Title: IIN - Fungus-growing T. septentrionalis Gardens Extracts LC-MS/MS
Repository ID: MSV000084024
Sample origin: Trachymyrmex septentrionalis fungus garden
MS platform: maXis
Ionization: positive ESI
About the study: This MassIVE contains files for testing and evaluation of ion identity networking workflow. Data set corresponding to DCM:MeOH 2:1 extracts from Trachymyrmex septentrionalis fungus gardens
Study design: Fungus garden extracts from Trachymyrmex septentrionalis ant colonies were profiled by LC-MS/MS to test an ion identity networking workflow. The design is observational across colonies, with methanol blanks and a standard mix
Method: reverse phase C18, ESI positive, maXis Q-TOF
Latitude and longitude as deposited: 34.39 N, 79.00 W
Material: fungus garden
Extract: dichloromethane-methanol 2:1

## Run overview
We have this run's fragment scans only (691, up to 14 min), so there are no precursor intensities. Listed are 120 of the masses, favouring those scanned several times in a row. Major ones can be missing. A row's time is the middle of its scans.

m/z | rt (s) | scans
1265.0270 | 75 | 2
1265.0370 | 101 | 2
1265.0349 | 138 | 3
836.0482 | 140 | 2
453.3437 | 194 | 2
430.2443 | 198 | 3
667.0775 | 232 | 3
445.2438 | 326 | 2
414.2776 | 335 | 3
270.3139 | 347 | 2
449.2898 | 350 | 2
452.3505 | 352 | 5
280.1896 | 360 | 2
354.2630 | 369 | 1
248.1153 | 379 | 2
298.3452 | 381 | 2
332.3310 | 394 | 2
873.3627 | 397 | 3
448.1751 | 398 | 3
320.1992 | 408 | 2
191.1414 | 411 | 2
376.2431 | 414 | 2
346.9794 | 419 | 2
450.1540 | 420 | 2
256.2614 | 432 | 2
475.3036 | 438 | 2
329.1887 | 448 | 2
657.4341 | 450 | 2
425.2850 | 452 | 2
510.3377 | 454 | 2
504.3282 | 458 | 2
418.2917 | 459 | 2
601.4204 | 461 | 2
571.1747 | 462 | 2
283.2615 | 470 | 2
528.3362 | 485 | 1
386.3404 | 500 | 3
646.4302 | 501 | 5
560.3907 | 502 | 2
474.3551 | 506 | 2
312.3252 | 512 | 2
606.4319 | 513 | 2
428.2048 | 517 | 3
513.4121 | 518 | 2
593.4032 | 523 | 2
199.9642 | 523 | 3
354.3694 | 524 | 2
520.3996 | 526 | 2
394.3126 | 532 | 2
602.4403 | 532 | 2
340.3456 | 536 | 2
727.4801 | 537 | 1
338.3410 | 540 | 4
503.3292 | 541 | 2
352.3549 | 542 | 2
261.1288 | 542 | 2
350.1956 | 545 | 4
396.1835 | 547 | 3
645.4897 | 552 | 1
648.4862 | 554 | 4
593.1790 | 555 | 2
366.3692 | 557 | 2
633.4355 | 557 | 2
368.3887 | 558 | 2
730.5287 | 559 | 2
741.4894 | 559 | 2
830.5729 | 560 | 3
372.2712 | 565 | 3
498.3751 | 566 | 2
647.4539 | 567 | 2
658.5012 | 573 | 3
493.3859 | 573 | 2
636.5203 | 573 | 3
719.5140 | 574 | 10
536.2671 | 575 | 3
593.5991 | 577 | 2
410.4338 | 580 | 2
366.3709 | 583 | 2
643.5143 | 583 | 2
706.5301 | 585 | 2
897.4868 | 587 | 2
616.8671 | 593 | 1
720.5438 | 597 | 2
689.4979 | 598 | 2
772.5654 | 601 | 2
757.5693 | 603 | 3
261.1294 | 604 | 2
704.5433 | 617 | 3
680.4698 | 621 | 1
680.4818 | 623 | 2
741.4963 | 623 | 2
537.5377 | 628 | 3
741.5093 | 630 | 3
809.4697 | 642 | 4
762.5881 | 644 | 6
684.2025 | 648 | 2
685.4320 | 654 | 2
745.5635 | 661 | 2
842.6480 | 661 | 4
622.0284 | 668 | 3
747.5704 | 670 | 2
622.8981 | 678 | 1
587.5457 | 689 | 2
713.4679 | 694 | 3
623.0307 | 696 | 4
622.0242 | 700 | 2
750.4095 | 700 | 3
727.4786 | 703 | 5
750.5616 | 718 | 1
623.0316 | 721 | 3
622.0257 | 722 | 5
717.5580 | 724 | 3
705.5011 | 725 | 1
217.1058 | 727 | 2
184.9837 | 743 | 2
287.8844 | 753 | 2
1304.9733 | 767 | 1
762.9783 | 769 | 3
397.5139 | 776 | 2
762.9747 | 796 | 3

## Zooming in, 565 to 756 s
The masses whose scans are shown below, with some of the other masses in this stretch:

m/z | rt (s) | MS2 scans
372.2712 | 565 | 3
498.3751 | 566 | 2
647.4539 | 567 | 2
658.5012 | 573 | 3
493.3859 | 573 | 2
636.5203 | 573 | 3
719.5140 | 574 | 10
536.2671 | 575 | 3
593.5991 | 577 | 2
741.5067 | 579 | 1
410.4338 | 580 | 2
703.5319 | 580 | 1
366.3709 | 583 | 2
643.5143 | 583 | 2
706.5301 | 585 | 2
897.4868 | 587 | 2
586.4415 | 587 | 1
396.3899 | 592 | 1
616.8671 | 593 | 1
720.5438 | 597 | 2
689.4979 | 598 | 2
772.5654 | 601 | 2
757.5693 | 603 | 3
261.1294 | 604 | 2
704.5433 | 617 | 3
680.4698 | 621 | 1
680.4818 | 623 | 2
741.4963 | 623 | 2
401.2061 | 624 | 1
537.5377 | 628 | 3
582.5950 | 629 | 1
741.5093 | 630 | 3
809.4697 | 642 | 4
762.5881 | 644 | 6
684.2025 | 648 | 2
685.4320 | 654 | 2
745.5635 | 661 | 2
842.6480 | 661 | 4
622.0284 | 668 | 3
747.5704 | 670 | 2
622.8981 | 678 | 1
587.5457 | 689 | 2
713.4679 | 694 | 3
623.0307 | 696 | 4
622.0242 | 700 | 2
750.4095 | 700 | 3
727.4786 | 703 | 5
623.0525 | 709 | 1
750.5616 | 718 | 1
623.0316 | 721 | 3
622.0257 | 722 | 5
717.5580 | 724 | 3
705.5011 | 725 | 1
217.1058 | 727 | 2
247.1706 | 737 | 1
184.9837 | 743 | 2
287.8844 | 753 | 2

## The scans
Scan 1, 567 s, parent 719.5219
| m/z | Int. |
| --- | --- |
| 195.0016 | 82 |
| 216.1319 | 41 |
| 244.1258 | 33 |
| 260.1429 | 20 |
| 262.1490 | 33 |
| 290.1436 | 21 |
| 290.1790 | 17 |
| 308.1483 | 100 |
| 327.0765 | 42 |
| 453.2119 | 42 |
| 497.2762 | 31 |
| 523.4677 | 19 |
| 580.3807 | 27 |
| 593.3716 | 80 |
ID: Tentative composition C39H76O9P+.

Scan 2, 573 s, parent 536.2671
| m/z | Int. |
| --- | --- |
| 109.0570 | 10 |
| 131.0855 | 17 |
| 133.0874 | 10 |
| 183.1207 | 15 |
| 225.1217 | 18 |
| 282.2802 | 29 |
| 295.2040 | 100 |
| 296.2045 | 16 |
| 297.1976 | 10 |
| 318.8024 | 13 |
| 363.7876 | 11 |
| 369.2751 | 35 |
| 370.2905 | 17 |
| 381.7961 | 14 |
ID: Tentative composition C28H42NO7S+.
Peak formulas, by exact mass: m/z 131.0855 C10H11+ | m/z 183.1207 C11H19S+ | m/z 282.2802 C18H36NO+ | m/z 295.2040 C21H27O+

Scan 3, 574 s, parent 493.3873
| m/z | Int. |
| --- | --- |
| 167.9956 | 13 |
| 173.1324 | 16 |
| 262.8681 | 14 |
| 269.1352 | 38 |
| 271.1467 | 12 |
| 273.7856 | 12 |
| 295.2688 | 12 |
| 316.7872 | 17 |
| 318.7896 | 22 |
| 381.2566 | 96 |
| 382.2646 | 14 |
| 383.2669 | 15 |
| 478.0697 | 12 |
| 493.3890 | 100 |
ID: Tentative composition C28H54NaO5+. This scan alone may not settle the call. Much of the strong signal is not assigned to this ion.

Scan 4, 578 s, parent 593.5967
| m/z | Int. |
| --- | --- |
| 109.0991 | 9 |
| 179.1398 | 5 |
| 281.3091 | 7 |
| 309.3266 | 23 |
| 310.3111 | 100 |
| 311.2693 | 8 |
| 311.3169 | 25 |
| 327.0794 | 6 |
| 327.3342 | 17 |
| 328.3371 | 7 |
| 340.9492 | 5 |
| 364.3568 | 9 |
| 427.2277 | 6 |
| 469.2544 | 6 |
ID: Likely formula C38H76N2O2 ([M+H]+, ion C38H77N2O2+). Likely class: Fatty Acyls.
Ranked candidates for C38H76N2O2 [M+H]+: CCCCCCCCCCCCCCCCCC(=O)NCCNC(=O)CCCCCCCCCCCCCCCCC 0.48 | CC(C)CCCCCCCCCCCCCCC(=O)NCCNC(=O)CCCCCCCCCCCCCCC(C)C 0.06 | none of these 0.46
Peak formulas, by exact mass: m/z 309.3266 C20H41N2+ | m/z 310.3111 C20H40NO+ | m/z 311.2693 C18H35N2O2+ | m/z 327.3342 C20H43N2O+ | m/z 364.3568 C24H46NO+

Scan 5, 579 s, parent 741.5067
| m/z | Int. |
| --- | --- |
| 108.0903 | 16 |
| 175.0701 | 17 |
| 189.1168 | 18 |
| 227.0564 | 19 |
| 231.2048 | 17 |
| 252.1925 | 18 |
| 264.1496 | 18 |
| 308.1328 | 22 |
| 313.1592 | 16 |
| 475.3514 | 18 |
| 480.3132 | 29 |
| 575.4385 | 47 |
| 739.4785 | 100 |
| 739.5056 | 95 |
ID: Tentative composition C41H74O9P+. This scan alone may not settle the call.

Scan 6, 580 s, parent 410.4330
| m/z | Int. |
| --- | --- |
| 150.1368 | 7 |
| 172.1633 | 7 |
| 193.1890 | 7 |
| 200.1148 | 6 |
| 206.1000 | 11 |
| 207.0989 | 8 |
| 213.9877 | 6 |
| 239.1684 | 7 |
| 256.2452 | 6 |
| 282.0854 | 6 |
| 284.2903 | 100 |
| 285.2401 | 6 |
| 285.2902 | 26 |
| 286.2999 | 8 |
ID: Tentative composition C27H56NO+. Much of the strong signal is not assigned to this ion.

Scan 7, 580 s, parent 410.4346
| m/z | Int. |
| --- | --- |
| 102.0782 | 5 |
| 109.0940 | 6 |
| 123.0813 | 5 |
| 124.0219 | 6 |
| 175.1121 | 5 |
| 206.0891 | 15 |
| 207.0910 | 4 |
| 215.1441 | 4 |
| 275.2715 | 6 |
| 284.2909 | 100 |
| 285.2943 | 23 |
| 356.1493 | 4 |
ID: Composition C27H56NO+; not identified further. This scan alone may not settle the call. Much of the strong signal is not assigned to this ion.

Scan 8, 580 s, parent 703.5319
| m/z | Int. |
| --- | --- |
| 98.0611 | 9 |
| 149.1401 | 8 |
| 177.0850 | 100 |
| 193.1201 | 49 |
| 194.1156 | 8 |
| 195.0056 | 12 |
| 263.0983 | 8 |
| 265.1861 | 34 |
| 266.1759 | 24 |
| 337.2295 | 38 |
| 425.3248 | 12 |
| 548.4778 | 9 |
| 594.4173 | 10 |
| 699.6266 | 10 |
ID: Fragments with one fitting formula: 149.1401 C5H17N4O+, 98.0611 C5H8NO+.

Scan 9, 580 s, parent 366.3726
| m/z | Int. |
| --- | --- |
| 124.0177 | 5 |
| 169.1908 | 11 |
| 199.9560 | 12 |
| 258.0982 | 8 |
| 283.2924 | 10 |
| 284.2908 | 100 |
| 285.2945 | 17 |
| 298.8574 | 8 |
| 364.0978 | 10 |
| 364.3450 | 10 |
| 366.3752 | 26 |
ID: Composition C24H48NO+; not identified further. This scan alone may not settle the call. Much of the strong signal is not assigned to this ion.

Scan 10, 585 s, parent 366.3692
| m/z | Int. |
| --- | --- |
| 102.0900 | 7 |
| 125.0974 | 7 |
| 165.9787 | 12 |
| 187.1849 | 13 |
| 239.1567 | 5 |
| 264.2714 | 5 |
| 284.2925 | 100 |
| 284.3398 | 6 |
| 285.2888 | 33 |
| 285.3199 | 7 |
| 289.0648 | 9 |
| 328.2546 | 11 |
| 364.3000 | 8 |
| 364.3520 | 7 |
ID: [M+H]+ of C24H47NO; probably N-cyclohexyloctadecanamide, CCCCCCCCCCCCCCCCCC(=O)NC1CCCCC1 or a near isomer. This scan alone may not settle the call.
Peak formulas, by exact mass: m/z 102.0900 C5H12NO+ | m/z 125.0974 C8H13O+ | m/z 284.2925 C18H38NO+ (C6H10 lost)

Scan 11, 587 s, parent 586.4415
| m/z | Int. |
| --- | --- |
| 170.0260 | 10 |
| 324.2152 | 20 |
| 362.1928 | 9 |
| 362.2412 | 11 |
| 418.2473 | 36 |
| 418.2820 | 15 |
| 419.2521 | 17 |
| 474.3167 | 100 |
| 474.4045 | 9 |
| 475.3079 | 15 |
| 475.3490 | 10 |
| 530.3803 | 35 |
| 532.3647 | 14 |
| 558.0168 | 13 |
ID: Tentative composition C36H61NO3P+. This scan alone may not settle the call.

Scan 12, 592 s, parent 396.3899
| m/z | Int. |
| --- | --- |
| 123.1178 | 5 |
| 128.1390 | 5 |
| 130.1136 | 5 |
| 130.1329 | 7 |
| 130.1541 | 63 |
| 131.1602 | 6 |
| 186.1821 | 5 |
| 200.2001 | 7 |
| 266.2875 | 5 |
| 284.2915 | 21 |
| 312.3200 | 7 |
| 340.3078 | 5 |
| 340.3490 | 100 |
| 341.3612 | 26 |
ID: Fragments with one fitting formula: 130.1329 C6H16N3+, 123.1178 C9H15+.

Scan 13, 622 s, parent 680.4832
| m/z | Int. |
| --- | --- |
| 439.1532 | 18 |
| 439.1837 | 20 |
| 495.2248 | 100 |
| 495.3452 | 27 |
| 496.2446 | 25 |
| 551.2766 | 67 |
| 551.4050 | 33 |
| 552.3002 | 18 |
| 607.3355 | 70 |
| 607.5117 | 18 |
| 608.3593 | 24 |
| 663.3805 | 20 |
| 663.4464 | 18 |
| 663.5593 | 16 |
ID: Tentative composition C42H67NO4P+. This scan alone may not settle the call. Much of the strong signal is not assigned to this ion.

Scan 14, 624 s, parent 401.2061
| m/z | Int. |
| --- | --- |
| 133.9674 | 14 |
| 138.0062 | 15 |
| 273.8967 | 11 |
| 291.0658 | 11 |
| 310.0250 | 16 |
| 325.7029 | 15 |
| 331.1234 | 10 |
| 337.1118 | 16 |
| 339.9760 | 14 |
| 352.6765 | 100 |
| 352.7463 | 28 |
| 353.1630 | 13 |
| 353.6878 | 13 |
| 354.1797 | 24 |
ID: Tentative composition C22H29N2O5+. This scan alone may not settle the call. Much of the strong signal is not assigned to this ion.

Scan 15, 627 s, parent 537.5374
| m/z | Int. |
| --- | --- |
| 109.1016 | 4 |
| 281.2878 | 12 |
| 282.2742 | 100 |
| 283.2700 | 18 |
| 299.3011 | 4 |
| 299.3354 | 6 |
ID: Tentative composition C34H69N2O2+. Much of the strong signal is not assigned to this ion.

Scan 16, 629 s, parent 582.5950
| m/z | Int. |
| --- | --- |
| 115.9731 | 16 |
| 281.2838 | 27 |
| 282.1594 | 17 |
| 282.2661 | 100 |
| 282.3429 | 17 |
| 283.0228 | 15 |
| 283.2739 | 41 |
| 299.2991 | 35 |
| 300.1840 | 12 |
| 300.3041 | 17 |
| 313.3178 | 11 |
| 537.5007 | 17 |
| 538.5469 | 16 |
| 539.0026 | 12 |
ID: Tentative composition C36H76N3O2+. This scan alone may not settle the call.

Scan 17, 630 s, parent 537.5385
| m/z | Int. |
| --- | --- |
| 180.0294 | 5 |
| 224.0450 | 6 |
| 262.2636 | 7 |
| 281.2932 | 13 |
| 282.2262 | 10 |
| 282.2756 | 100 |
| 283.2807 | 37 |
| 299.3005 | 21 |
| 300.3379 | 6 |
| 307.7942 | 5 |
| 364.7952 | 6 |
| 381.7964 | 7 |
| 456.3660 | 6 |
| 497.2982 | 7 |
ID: Composition C34H69N2O2+; not identified further. This scan alone may not settle the call. Much of the strong signal is not assigned to this ion.

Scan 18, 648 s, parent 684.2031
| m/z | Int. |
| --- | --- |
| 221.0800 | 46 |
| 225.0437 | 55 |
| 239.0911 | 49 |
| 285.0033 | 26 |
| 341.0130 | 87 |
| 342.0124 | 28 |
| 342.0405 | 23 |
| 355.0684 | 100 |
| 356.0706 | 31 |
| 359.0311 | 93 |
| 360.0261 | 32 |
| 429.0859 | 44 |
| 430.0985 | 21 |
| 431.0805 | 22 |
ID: Reads as siloxane background ion.

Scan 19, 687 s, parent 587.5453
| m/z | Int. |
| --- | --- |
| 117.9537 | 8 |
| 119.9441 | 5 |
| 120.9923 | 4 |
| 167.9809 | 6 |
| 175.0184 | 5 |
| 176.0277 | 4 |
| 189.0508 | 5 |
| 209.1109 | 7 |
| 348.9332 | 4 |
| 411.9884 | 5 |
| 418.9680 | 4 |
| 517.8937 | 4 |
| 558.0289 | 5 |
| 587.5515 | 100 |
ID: Tentative composition C36H72N2NaO2+. This ion alone may not settle the call.

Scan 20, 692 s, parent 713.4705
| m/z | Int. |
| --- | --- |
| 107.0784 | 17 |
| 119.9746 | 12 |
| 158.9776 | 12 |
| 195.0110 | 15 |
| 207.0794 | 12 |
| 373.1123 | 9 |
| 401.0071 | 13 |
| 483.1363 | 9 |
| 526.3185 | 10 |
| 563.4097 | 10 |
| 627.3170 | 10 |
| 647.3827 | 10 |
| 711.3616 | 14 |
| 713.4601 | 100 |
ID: Tentative composition C37H71NaO9P+. This ion alone may not settle the call.

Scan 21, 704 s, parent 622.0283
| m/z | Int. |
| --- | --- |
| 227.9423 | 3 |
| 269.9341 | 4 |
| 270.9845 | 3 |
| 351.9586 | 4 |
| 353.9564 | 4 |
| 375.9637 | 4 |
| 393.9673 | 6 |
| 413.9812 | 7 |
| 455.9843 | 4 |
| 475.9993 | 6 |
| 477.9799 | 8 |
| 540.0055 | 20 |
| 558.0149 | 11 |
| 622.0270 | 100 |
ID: Neutral losses: CH2O2 + H2O to 558.0149.

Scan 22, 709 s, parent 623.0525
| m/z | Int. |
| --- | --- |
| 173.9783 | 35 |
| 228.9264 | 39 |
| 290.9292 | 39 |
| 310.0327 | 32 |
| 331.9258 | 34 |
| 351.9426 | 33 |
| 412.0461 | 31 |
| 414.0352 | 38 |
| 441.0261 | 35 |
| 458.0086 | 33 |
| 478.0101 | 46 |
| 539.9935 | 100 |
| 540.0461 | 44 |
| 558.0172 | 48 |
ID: Tentative formulas, best first: C17H25N2O19P2+, score 0.09.

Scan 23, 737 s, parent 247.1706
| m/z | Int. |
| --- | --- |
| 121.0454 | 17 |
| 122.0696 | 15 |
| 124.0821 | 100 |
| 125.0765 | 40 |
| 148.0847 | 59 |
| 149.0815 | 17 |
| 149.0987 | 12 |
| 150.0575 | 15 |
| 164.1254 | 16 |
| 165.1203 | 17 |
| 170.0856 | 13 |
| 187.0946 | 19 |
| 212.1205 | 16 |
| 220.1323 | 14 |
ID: Tentative composition C16H23O2+. This scan alone may not settle the call. Much of the strong signal is not assigned to this ion.

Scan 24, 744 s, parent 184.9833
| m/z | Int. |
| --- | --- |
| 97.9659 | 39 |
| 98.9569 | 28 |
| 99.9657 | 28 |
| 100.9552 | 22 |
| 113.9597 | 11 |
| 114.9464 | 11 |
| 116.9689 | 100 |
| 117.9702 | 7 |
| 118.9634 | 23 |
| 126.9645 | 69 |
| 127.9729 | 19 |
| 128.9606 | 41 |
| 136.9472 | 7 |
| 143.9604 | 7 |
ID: Reads as inorganic or metal-containing ion. This scan alone may not settle the call.

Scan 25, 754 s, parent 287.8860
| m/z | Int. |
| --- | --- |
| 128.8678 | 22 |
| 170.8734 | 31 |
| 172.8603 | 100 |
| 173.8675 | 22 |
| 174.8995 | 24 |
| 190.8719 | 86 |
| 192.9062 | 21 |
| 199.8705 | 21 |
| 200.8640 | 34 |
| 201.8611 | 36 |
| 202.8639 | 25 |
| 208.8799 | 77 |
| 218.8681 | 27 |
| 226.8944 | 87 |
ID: Reads as inorganic or metal-containing ion. This scan alone may not settle the call.

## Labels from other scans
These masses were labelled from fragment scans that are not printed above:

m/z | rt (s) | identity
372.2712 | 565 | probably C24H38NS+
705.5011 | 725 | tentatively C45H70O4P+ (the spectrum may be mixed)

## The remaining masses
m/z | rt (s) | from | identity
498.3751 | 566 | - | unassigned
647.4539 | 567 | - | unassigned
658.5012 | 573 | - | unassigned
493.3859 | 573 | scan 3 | tentatively C28H54NaO5+ (the spectrum may be mixed)
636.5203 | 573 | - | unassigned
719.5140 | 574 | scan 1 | tentatively C39H76O9P+
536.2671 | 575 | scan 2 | tentatively C28H42NO7S+
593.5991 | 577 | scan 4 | probably C38H76N2O2 [M+H]+
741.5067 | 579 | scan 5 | tentatively C41H74O9P+
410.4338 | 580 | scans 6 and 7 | tentatively C27H56NO+ (the spectrum may be mixed)
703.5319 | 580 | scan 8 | unassigned
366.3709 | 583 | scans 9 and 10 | likely N-cyclohexyloctadecanamide or an isomer, C24H47NO [M+H]+, usually a lab contaminant
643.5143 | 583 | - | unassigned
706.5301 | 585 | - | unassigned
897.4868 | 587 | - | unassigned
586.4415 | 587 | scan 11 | tentatively C36H61NO3P+
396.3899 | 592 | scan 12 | unassigned
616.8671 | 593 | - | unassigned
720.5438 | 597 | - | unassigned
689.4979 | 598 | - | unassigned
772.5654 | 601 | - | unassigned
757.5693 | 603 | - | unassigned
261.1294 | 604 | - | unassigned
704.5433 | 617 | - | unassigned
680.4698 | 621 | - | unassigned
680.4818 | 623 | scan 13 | tentatively C42H67NO4P+ (the spectrum may be mixed)
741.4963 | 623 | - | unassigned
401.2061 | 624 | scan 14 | tentatively C22H29N2O5+ (the spectrum may be mixed)
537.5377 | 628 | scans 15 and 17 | tentatively C34H69N2O2+ (the spectrum may be mixed)
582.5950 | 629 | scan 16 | tentatively C36H76N3O2+
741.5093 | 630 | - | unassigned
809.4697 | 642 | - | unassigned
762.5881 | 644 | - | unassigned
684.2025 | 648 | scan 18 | probably a siloxane background ion
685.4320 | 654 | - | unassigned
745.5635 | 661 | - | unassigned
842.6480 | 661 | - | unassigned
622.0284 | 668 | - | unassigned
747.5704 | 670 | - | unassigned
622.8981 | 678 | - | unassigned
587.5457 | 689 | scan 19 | tentatively C36H72N2NaO2+
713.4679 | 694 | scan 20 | tentatively C37H71NaO9P+
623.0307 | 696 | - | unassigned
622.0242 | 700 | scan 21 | unassigned
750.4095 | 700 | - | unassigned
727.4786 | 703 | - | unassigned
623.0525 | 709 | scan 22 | unassigned
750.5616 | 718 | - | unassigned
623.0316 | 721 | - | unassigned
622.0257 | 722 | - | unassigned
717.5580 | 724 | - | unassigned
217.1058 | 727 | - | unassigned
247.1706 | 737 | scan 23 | tentatively C16H23O2+ (the spectrum may be mixed)
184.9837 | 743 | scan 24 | probably an inorganic or metal-containing ion
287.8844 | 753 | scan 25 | probably an inorganic or metal-containing ion